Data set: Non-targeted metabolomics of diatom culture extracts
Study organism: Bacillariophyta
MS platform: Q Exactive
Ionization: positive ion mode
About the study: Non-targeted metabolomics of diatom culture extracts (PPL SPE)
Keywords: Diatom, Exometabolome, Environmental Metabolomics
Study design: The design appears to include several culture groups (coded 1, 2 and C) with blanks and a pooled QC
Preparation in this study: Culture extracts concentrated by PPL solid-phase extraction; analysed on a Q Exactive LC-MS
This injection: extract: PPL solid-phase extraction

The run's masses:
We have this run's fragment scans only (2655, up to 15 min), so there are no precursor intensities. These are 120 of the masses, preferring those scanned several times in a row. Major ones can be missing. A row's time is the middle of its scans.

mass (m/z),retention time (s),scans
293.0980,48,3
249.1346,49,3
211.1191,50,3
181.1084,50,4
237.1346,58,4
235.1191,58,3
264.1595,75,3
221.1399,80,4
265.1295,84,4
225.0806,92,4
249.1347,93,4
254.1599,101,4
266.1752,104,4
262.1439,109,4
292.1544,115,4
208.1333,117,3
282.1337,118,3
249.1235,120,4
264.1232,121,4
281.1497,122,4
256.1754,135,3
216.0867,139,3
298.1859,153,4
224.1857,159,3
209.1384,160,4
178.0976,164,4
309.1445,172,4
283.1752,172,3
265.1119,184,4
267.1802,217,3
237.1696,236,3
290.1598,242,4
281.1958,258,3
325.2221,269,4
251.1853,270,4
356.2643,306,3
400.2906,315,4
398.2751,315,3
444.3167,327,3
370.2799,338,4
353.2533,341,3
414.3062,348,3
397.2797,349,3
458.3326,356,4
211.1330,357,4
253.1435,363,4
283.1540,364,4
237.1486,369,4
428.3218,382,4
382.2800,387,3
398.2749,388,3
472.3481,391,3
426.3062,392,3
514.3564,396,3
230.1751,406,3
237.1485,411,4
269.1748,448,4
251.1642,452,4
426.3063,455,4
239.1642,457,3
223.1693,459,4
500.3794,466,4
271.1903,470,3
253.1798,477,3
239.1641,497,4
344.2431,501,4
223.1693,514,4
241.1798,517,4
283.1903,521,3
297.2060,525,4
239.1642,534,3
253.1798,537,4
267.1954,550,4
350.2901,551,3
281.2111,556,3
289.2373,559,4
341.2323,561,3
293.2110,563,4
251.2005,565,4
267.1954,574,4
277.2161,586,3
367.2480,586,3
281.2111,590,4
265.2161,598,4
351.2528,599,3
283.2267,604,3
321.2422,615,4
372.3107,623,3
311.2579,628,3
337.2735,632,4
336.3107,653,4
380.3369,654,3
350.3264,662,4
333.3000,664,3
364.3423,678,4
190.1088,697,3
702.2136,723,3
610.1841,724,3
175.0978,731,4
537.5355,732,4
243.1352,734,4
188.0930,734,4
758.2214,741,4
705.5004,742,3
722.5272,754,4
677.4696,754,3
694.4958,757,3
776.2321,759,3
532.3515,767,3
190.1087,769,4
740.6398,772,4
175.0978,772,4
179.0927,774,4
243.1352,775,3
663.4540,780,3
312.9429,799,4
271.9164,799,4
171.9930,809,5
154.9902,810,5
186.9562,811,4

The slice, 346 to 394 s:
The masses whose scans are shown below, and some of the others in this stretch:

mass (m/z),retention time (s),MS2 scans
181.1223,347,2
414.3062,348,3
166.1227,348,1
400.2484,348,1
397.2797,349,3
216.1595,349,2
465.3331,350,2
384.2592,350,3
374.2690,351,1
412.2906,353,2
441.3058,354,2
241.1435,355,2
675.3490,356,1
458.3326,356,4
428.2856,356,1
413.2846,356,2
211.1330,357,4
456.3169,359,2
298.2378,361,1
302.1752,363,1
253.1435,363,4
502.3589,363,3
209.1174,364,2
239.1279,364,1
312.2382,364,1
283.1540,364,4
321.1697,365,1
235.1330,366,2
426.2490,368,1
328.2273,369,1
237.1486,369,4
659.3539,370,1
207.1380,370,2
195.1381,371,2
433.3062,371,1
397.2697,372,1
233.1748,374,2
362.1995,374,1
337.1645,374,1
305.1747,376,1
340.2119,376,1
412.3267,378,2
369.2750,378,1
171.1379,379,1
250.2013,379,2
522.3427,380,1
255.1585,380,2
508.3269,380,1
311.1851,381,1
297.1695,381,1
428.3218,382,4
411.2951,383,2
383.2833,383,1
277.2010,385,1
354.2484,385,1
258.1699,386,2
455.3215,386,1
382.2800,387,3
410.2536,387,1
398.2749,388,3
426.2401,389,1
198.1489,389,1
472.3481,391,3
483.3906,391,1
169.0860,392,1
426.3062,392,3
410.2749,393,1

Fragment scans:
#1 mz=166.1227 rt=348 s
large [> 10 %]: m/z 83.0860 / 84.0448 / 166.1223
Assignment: Composition C10H16NO+; not identified further. (p = 0.98).
Annotated peaks: 83.0860 C6H11+ (loss of C4H5NO) | 84.0448 C4H6NO+ (loss of C6H10) | 166.1223 precursor

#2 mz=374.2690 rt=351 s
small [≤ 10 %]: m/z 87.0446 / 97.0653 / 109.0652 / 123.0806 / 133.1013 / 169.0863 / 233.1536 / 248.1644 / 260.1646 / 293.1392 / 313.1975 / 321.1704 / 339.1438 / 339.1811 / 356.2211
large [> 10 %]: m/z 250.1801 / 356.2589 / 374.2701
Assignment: Likely formula C23H35NO3 ([M+H]+, ion C23H36NO3+). (p = 0.74).
Annotated peaks: 87.0446 C4H7O2+ | 97.0653 C6H9O+ | 109.0652 C7H9O+ | 133.1013 C10H13+ | 169.0863 C9H13O3+ | 233.1536 C15H21O2+ (loss of C8H15NO) | 248.1644 C15H22NO2+ (loss of C8H14O) | 250.1801 C15H24NO2+ (loss of C8H12O) | 260.1646 C16H22NO2+ (loss of C7H14O) | 356.2589 C23H34NO2+ (loss of H2O) | 374.2701 precursor

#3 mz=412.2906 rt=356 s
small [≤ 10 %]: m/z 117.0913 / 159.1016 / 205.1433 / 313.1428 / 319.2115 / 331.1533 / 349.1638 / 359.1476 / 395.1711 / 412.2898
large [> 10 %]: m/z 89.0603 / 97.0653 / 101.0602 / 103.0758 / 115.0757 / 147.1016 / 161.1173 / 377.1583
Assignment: Likely formula C19H38O8 ([M+NH4]+, ion C19H42NO8+). (p = 0.82).
Annotated peaks: 89.0603 C4H9O2+ | 97.0653 C6H9O+ | 101.0602 C5H9O2+ | 103.0758 C5H11O2+ | 115.0757 C6H11O2+ | 117.0913 C6H13O2+ | 147.1016 C7H15O3+ | 159.1016 C8H15O3+ | 161.1173 C8H17O3+ | 205.1433 C10H21O4+ | 319.2115 C16H31O6+ | 412.2898 precursor

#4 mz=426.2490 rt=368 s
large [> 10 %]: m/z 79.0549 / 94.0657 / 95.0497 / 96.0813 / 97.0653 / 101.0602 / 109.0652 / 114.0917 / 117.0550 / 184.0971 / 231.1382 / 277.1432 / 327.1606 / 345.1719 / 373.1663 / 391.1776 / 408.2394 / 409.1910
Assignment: Precursor loses H2O to 408.2394. Low-mass fragments fit 117.0550 C5H9O3+, 114.0917 C6H12NO+, 109.0652 C7H9O+, 101.0602 C5H9O2+, 97.0653 C6H9O+, 96.0813 C6H10N+, 95.0497 C6H7O+, 94.0657 C6H8N+.

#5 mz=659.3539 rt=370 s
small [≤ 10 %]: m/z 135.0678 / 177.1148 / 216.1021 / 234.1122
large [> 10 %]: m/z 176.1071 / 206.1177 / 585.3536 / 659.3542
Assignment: Precursor loses C2H2O3 to 585.3536. Candidate ion formulas, none certain: C35H51N2O10+, score 0.37.

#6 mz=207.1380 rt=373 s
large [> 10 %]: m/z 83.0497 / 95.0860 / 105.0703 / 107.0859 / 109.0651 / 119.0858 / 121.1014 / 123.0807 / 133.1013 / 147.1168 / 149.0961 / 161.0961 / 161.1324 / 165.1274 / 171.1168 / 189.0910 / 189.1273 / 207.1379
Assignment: Composition C13H19O2+; not identified further. (p = 1.00).
Annotated peaks: 83.0497 C5H7O+ (loss of C8H12O) | 95.0860 C7H11+ (loss of C6H8O2) | 105.0703 C8H9+ (loss of C5H10O2) | 107.0859 C8H11+ (loss of C5H8O2) | 109.0651 C7H9O+ (loss of C6H10O) | 119.0858 C9H11+ (loss of C4H8O2) | 133.1013 C10H13+ (loss of C3H6O2) | 147.1168 C11H15+ (loss of C2H4O2) | 149.0961 C10H13O+ (loss of C3H6O) | 161.0961 C11H13O+ (loss of C2H6O) | 161.1324 C12H17+ (loss of CH2O2) | 165.1274 C11H17O+ (loss of C2H2O) | 171.1168 C13H15+ (loss of 2 H2O) | 189.1273 C13H17O+ (loss of H2O) | 207.1379 precursor

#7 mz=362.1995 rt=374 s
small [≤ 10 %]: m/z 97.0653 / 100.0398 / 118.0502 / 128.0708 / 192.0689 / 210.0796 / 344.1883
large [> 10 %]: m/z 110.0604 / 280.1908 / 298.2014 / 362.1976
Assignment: C17H32NO5S+ fits the precursor's mass; [M+H]+ of C17H31NO5S. Structure not assigned.
Annotated peaks: 100.0398 C4H6NO2+ | 110.0604 C6H8NO+ | 118.0502 C4H8NO3+ | 128.0708 C6H10NO2+ | 192.0689 C7H14NO3S+ (loss of C10H18O2) | 280.1908 C16H26NO3+ | 298.2014 C16H28NO4+ (loss of CH4OS) | 362.1976 precursor

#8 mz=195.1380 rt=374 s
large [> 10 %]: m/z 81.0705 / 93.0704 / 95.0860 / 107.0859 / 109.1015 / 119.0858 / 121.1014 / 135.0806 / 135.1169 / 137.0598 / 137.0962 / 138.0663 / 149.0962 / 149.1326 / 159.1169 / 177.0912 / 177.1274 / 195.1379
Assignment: Composition C12H19O2+; not identified further. (p = 1.00).
Annotated peaks: 81.0705 C6H9+ (loss of C6H10O2) | 93.0704 C7H9+ (loss of C5H10O2) | 95.0860 C7H11+ (loss of C5H8O2) | 107.0859 C8H11+ (loss of C4H8O2) | 109.1015 C8H13+ (loss of C4H6O2) | 119.0858 C9H11+ (loss of C3H8O2) | 135.0806 C9H11O+ (loss of C3H8O) | 135.1169 C10H15+ (loss of C2H4O2) | 137.0598 C8H9O2+ (loss of C4H10) | 137.0962 C9H13O+ (loss of C3H6O) | 149.0962 C10H13O+ (loss of C2H6O) | 149.1326 C11H17+ (loss of CH2O2) | 159.1169 C12H15+ (loss of 2 H2O) | 177.1274 C12H17O+ (loss of H2O) | 195.1379 precursor

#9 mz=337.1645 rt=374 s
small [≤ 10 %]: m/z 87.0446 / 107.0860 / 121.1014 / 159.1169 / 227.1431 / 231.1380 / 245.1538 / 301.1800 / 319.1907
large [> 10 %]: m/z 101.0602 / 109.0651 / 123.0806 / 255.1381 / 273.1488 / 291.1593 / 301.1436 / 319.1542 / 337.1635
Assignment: Likely formula C18H24O6 ([M+H]+, ion C18H25O6+). (p = 0.92).
Annotated peaks: 87.0446 C4H7O2+ | 101.0602 C5H9O2+ | 107.0860 C8H11+ | 109.0651 C7H9O+ | 159.1169 C12H15+ (loss of C6H10O6) | 227.1431 C16H19O+ (loss of C2H6O5) | 231.1380 C15H19O2+ (loss of C3H6O4) | 245.1538 C16H21O2+ (loss of C2H4O4) | 255.1381 C17H19O2+ | 273.1488 C17H21O3+ (loss of CH2O2 + H2O) | 291.1593 C17H23O4+ (loss of CH2O2) | 301.1436 C18H21O4+ (loss of 2 H2O) | 319.1542 C18H23O5+ (loss of H2O) | 337.1635 precursor

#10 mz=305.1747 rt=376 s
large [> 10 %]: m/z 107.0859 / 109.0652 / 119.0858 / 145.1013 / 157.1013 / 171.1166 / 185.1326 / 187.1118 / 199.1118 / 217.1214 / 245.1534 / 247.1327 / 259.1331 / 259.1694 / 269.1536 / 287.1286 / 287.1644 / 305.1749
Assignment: Composition C18H25O4+; not identified further. (p = 1.00).
Annotated peaks: 107.0859 C8H11+ (loss of C10H14O4) | 109.0652 C7H9O+ (loss of C11H16O3) | 119.0858 C9H11+ (loss of C9H14O4) | 145.1013 C11H13+ (loss of C7H12O4) | 157.1013 C12H13+ (loss of C6H12O4) | 171.1166 C13H15+ (loss of C5H10O4) | 185.1326 C14H17+ (loss of C4H8O4) | 187.1118 C13H15O+ (loss of C5H10O3) | 199.1118 C14H15O+ (loss of C4H10O3) | 245.1534 C16H21O2+ (loss of C2H4O2) | 247.1327 C15H19O3+ (loss of C3H6O) | 259.1331 C16H19O3+ (loss of C2H6O) | 259.1694 C17H23O2+ (loss of CH2O2) | 269.1536 C18H21O2+ (loss of 2 H2O) | 287.1644 C18H23O3+ (loss of H2O) | 305.1749 precursor

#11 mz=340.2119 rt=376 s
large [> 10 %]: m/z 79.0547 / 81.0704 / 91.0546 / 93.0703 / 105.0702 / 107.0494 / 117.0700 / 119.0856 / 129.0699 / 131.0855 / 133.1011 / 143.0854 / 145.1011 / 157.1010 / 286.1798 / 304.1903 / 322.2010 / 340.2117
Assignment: Composition C18H30NO5+; not identified further. (p = 1.00).
Annotated peaks: 79.0547 C6H7+ | 81.0704 C6H9+ | 91.0546 C7H7+ | 93.0703 C7H9+ | 105.0702 C8H9+ | 107.0494 C7H7O+ | 117.0700 C9H9+ | 119.0856 C9H11+ | 129.0699 C10H9+ | 131.0855 C10H11+ | 133.1011 C10H13+ | 143.0854 C11H11+ | 145.1011 C11H13+ (loss of C7H17NO5) | 157.1010 C12H13+ | 286.1798 C18H24NO2+ (loss of 3 H2O) | 322.2010 C18H28NO4+ (loss of H2O) | 340.2117 precursor

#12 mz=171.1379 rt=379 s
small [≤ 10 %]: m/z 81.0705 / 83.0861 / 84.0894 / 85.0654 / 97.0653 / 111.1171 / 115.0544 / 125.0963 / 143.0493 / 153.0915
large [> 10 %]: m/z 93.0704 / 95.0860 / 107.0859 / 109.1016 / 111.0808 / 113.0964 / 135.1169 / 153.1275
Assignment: Likely formula C10H18O2 ([M+H]+, ion C10H19O2+). (p = 0.97). Class: Lactones.
Annotated peaks: 81.0705 C6H9+ (loss of C4H10O2) | 83.0861 C6H11+ (loss of C4H8O2) | 93.0704 C7H9+ | 95.0860 C7H11+ (loss of C3H8O2) | 97.0653 C6H9O+ (loss of C4H10O) | 107.0859 C8H11+ | 109.1016 C8H13+ (loss of C2H6O2) | 111.0808 C7H11O+ (loss of C3H8O) | 111.1171 C8H15+ (loss of C2H4O2) | 113.0964 C7H13O+ (loss of C3H6O) | 125.0963 C8H13O+ (loss of C2H6O) | 135.1169 C10H15+ (loss of 2 H2O) | 153.1275 C10H17O+ (loss of H2O)

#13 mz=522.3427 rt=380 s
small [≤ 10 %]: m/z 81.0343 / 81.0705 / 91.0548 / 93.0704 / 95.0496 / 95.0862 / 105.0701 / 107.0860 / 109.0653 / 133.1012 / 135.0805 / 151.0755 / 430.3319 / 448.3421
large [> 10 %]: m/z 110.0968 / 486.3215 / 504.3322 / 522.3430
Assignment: Composition C29H48NO7+; not identified further. (p = 1.00).
Annotated peaks: 81.0705 C6H9+ | 93.0704 C7H9+ | 109.0653 C7H9O+ | 110.0968 C7H12N+ | 430.3319 C27H44NO3+ (loss of C2H4O4) | 448.3421 C27H46NO4+ (loss of C2H2O3) | 486.3215 C29H44NO5+ (loss of 2 H2O) | 504.3322 C29H46NO6+ (loss of H2O) | 522.3430 precursor

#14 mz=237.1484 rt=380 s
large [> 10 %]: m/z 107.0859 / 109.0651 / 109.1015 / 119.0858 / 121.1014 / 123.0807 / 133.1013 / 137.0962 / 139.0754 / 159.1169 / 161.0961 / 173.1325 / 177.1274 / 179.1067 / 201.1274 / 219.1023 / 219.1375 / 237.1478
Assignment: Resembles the [M+H-2H2O]+ spectrum of Dihydroartemisinin (CC1CCC2C(C)C(O)OC3OC4(C)CCC1C32OO4, m/z 249.1485); the precursor differs by -C. Ion formula C14H21O3+. The link is tentative.
Annotated peaks: 107.0859 C8H11+ (loss of C6H10O3) | 109.0651 C7H9O+ (loss of C7H12O2) | 109.1015 C8H13+ (loss of C6H8O3) | 119.0858 C9H11+ (loss of C5H10O3) | 133.1013 C10H13+ (loss of C4H8O3) | 137.0962 C9H13O+ (loss of C5H8O2) | 139.0754 C8H11O2+ (loss of C6H10O) | 159.1169 C12H15+ (loss of C2H6O3) | 161.0961 C11H13O+ (loss of C3H8O2) | 173.1325 C13H17+ (loss of CH2O2 + H2O) | 177.1274 C12H17O+ (loss of C2H4O2) | 179.1067 C11H15O2+ (loss of C3H6O) | 201.1274 C14H17O+ (loss of 2 H2O) | 219.1375 C14H19O2+ (loss of H2O) | 237.1478 precursor

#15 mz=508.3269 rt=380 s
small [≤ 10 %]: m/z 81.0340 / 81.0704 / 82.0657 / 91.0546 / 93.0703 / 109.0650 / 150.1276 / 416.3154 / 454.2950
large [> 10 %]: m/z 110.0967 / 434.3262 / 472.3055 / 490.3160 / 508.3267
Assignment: Composition C28H46NO7+; not identified further. (p = 1.00).
Annotated peaks: 93.0703 C7H9+ | 110.0967 C7H12N+ | 434.3262 C26H44NO4+ (loss of C2H2O3) | 472.3055 C28H42NO5+ (loss of 2 H2O) | 490.3160 C28H44NO6+ (loss of H2O) | 508.3267 precursor

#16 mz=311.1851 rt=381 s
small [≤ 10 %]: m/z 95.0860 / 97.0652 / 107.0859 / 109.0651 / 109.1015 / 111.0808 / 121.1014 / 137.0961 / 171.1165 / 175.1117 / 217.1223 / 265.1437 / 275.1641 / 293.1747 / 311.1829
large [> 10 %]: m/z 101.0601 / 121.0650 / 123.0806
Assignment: Tentative composition C17H27O5+. This scan alone may not settle the call. (p = 0.82).
Annotated peaks: 95.0860 C7H11+ | 97.0652 C6H9O+ | 101.0601 C5H9O2+ | 107.0859 C8H11+ | 109.0651 C7H9O+ | 109.1015 C8H13+ | 111.0808 C7H11O+ | 121.0650 C8H9O+ (loss of C9H18O4) | 137.0961 C9H13O+ (loss of C8H14O4) | 171.1165 C13H15+ | 175.1117 C12H15O+ (loss of C5H12O4) | 217.1223 C14H17O2+ | 265.1437 C15H21O4+ (loss of C2H6O) | 275.1641 C17H23O3+ (loss of 2 H2O) | 293.1747 C17H25O4+ (loss of H2O) | 311.1829 precursor

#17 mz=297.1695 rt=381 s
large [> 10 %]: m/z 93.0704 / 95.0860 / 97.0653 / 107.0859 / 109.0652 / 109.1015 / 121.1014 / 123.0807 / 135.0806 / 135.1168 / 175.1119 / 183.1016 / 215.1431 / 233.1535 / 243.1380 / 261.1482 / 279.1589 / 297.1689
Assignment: Composition C16H25O5+; not identified further. (p = 1.00).
Annotated peaks: 93.0704 C7H9+ | 95.0860 C7H11+ | 97.0653 C6H9O+ | 107.0859 C8H11+ (loss of C8H14O5) | 109.0652 C7H9O+ (loss of C9H16O4) | 109.1015 C8H13+ (loss of C8H12O5) | 135.0806 C9H11O+ (loss of C7H14O4) | 135.1168 C10H15+ (loss of C6H10O5) | 175.1119 C12H15O+ (loss of C4H10O4) | 183.1016 C10H15O3+ (loss of C6H10O2) | 215.1431 C15H19O+ | 233.1535 C15H21O2+ (loss of CH2O2 + H2O) | 243.1380 C16H19O2+ (loss of 3 H2O) | 261.1482 C16H21O3+ (loss of 2 H2O) | 279.1589 C16H23O4+ (loss of H2O) | 297.1689 precursor

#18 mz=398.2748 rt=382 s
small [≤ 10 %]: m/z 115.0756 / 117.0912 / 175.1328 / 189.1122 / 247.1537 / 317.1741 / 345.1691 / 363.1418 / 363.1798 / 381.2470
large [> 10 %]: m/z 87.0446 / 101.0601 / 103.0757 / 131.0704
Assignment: Likely formula C18H36O8 ([M+NH4]+, ion C18H40NO8+). (p = 0.97).
Annotated peaks: 87.0446 C4H7O2+ | 101.0601 C5H9O2+ | 103.0757 C5H11O2+ | 117.0912 C6H13O2+ | 131.0704 C6H11O3+

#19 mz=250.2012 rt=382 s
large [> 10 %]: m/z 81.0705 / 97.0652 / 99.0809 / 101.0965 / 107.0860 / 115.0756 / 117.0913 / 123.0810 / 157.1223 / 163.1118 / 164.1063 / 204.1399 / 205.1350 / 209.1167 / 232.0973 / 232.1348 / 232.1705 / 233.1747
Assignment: Composition C12H28NO4+; not identified further. Another ion of the same compound would help confirm this. (p = 0.92).
Annotated peaks: 81.0705 C6H9+ | 97.0652 C6H9O+ | 99.0809 C6H11O+ | 101.0965 C6H13O+ (loss of C6H15NO3) | 107.0860 C8H11+ | 115.0756 C6H11O2+ | 117.0913 C6H13O2+ (loss of C6H15NO2) | 157.1223 C9H17O2+ | 233.1747 C12H25O4+ (loss of NH3)

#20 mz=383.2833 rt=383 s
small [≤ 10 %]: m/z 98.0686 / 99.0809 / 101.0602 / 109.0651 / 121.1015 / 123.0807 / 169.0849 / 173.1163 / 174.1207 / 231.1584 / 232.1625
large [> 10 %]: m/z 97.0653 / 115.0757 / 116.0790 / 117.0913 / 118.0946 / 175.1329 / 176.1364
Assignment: Likely formula C18H36O7 ([M+NH4]+, ion C18H40NO7+). What was isolated is the M+1 isotope of that ion. (p = 0.90)

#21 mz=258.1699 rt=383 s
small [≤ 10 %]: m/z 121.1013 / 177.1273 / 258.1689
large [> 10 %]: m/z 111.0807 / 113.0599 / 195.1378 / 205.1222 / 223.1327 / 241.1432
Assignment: Composition C13H24NO4+; not identified further. (p = 1.00). Class: Lactones.
Annotated peaks: 111.0807 C7H11O+ (loss of C6H13NO3) | 113.0599 C6H9O2+ (loss of C7H15NO2) | 177.1273 C12H17O+ | 195.1378 C12H19O2+ (loss of CH5NO2) | 205.1222 C13H17O2+ (loss of 2 H2O + NH3) | 223.1327 C13H19O3+ (loss of H2O + NH3) | 241.1432 C13H21O4+ (loss of NH3) | 258.1689 precursor

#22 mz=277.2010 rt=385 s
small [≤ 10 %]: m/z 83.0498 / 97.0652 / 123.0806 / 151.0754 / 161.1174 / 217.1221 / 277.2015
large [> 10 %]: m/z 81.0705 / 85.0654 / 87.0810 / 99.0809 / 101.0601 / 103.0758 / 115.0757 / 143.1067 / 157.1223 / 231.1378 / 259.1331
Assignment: Composition C14H29O5+; not identified further. Another ion of the same compound would help confirm this. (p = 0.94).
Annotated peaks: 81.0705 C6H9+ | 83.0498 C5H7O+ | 85.0654 C5H9O+ (loss of C9H20O4) | 87.0810 C5H11O+ (loss of C9H18O4) | 97.0652 C6H9O+ | 99.0809 C6H11O+ (loss of C8H18O4) | 101.0601 C5H9O2+ (loss of C9H20O3) | 103.0758 C5H11O2+ (loss of C9H18O3) | 115.0757 C6H11O2+ (loss of C8H18O3) | 143.1067 C8H15O2+ (loss of C6H14O3) | 151.0754 C9H11O2+ | 157.1223 C9H17O2+ (loss of C5H12O3) | 161.1174 C8H17O3+ (loss of C6H12O2) | 277.2015 precursor

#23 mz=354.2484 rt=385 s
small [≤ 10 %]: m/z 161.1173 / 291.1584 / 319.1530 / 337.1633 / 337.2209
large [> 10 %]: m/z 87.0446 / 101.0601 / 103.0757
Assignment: Likely formula C16H32O7 ([M+NH4]+, ion C16H36NO7+). (p = 0.97).
Annotated peaks: 87.0446 C4H7O2+ | 101.0601 C5H9O2+ | 103.0757 C5H11O2+ | 161.1173 C8H17O3+ (loss of C8H19NO4)

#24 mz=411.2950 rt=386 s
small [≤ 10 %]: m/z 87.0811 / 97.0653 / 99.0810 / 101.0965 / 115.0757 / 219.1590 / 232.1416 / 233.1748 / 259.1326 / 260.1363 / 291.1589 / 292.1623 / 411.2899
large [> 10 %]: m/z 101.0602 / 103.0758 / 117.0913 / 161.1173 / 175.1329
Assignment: Likely formula C20H42O8 ([M+H]+, ion C20H43O8+). (p = 0.95).
Ranked candidates for C20H42O8 [M+H]+: CC(O)COC(C)COC(C)COC(C)COC(C)COC(C)COCCO (in silico): 6% | CC(CO)OCC(C)OCC(C)OCC(C)OCC(C)OCC(C)OCCO (in silico): 5% | CCOCC(O)COC(C)COC(C)COC(C)COC(C)COC(C)CO: 3% | other: 86%
Annotated peaks: 101.0602 C5H9O2+ | 103.0758 C5H11O2+ | 115.0757 C6H11O2+ | 117.0913 C6H13O2+ | 161.1173 C8H17O3+ | 175.1329 C9H19O3+ | 219.1590 C11H23O4+ (loss of C9H20O4)

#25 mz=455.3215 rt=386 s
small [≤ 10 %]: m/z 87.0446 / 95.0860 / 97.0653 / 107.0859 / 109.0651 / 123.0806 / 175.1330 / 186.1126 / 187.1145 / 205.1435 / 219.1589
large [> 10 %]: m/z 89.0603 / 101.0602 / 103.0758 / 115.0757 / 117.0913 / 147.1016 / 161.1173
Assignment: Composition C22H47O9+; not identified further. (p = 0.97). Class: Organooxygen compounds.
Annotated peaks: 87.0446 C4H7O2+ | 89.0603 C4H9O2+ | 95.0860 C7H11+ | 97.0653 C6H9O+ | 101.0602 C5H9O2+ | 103.0758 C5H11O2+ | 107.0859 C8H11+ | 109.0651 C7H9O+ | 115.0757 C6H11O2+ | 117.0913 C6H13O2+ | 147.1016 C7H15O3+ | 161.1173 C8H17O3+ | 175.1330 C9H19O3+ | 205.1435 C10H21O4+ | 219.1589 C11H23O4+

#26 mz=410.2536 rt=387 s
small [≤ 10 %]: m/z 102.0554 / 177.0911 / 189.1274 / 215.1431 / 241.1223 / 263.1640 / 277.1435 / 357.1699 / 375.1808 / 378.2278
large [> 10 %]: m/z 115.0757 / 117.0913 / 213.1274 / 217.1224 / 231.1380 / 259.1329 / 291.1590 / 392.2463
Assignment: Composition C22H36NO6+; not identified further. (p = 0.98). Class: Prenol lipids.
Annotated peaks: 115.0757 C6H11O2+ | 117.0913 C6H13O2+ | 177.0911 C11H13O2+ | 189.1274 C13H17O+ | 213.1274 C15H17O+ | 215.1431 C15H19O+ (loss of C7H17NO5) | 217.1224 C14H17O2+ (loss of C8H19NO4) | 231.1380 C15H19O2+ (loss of C7H17NO4) | 263.1640 C16H23O3+ (loss of C6H13NO3) | 277.1435 C16H21O4+ (loss of C6H15NO2) | 291.1590 C17H23O4+ (loss of C5H13NO2) | 378.2278 C21H32NO5+ (loss of CH4O)

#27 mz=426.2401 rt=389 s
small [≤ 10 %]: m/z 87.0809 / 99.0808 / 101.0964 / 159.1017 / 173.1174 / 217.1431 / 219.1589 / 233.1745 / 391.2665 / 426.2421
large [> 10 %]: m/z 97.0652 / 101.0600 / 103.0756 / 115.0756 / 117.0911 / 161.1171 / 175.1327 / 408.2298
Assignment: Best formula C22H36NO5P as [M+H]+; not identified further.
Annotated peaks: 87.0809 C5H11O+ | 97.0652 C6H9O+ | 99.0808 C6H11O+ | 101.0600 C5H9O2+ | 101.0964 C6H13O+ | 103.0756 C5H11O2+ | 115.0756 C6H11O2+ | 117.0911 C6H13O2+ | 408.2298 C22H35NO4P+ (loss of H2O) | 426.2421 precursor

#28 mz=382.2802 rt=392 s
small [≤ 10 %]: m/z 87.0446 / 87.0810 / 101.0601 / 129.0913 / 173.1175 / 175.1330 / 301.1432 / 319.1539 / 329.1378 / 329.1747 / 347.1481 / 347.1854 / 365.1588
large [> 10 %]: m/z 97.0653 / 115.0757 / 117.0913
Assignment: Likely formula C18H36O7 ([M+NH4]+, ion C18H40NO7+). (p = 0.95). Class: Organooxygen compounds.
Ranked candidates for C18H36O7 [M+NH4]+: CC(O)COC(C)COC(C)COC(C)COC(C)COCC1CO1 (in silico): 7% | CC(O)COC(C)COCC(C)OCC(C)OCC1COC(C)(C)O1: 4% | CC(=O)COCC(C)OCC(C)OCC(C)OCC(C)OCC(C)O (in silico): 3% | other: 86%
Annotated peaks: 97.0653 C6H9O+ | 101.0601 C5H9O2+ | 115.0757 C6H11O2+ | 117.0913 C6H13O2+ | 173.1175 C9H17O3+

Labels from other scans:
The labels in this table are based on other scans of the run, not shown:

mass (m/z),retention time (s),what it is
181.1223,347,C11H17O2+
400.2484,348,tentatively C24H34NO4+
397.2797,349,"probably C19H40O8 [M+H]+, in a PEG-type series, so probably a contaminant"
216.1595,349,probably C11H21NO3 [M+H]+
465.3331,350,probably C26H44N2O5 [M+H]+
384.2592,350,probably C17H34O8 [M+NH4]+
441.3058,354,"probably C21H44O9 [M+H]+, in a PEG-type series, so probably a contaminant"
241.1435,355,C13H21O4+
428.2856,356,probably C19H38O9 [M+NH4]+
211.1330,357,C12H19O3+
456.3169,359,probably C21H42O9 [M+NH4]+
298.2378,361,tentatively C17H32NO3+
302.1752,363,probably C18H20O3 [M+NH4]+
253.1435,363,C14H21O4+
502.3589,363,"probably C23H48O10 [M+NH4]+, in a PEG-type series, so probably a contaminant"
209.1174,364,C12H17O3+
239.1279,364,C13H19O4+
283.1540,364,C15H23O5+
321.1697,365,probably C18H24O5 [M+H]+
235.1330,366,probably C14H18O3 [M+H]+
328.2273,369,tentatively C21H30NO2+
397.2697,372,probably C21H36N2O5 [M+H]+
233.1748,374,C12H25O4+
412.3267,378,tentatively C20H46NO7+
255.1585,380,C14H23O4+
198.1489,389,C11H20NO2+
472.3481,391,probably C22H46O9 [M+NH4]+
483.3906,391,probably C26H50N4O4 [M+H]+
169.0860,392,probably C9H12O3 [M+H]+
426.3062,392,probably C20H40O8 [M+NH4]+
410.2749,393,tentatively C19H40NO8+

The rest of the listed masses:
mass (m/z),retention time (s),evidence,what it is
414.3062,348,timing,"probably [M+NH4]+ of the molecule that gives 397.2797 (C19H40O8), in a PEG-type series, so probably a contaminant"
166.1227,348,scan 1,C10H16NO+
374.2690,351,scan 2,probably C23H35NO3 [M+H]+
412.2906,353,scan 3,probably C19H38O8 [M+NH4]+
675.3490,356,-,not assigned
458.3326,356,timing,"probably [M+NH4]+ of the molecule that gives 441.3058 (C21H44O9), in a PEG-type series, so probably a contaminant"
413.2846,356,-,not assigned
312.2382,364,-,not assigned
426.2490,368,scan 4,not assigned
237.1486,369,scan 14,C14H21O3+
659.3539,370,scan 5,not assigned
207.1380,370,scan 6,C13H19O2+
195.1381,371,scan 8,C12H19O2+
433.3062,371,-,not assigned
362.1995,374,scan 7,probably C17H31NO5S [M+H]+
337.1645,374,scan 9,probably C18H24O6 [M+H]+
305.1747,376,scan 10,C18H25O4+
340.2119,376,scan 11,C18H30NO5+
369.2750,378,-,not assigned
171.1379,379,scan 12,probably C10H18O2 [M+H]+
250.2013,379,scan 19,probably C12H28NO4+
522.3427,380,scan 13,C29H48NO7+
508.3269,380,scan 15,C28H46NO7+
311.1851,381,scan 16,tentatively C17H27O5+
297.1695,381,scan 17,C16H25O5+
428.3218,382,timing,probably [M+NH4]+ of the molecule that gives 411.2951 (C20H42O8)
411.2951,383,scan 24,probably C20H42O8 [M+H]+
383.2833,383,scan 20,perhaps an isotope peak of C18H40NO7+
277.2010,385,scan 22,probably C14H29O5+
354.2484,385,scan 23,probably C16H32O7 [M+NH4]+
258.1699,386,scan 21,C13H24NO4+
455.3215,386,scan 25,C22H47O9+
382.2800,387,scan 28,probably C18H36O7 [M+NH4]+
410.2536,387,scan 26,C22H36NO6+
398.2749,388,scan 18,probably C18H36O8 [M+NH4]+
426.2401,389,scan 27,probably C22H36NO5P [M+H]+

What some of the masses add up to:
- At 349 s, 2 masses probably come from one molecule, C19H40O8, in a PEG-type series, so probably a contaminant: 397.2797 [M+H]+ and 414.3062 [M+NH4]+.
- At 354 s, 2 masses probably come from one molecule, C21H44O9, in a PEG-type series, so probably a contaminant: 441.3058 [M+H]+ and 458.3326 [M+NH4]+.
- At 383 s, 2 masses probably come from one molecule, C20H42O8: 411.2951 [M+H]+ and 428.3218 [M+NH4]+.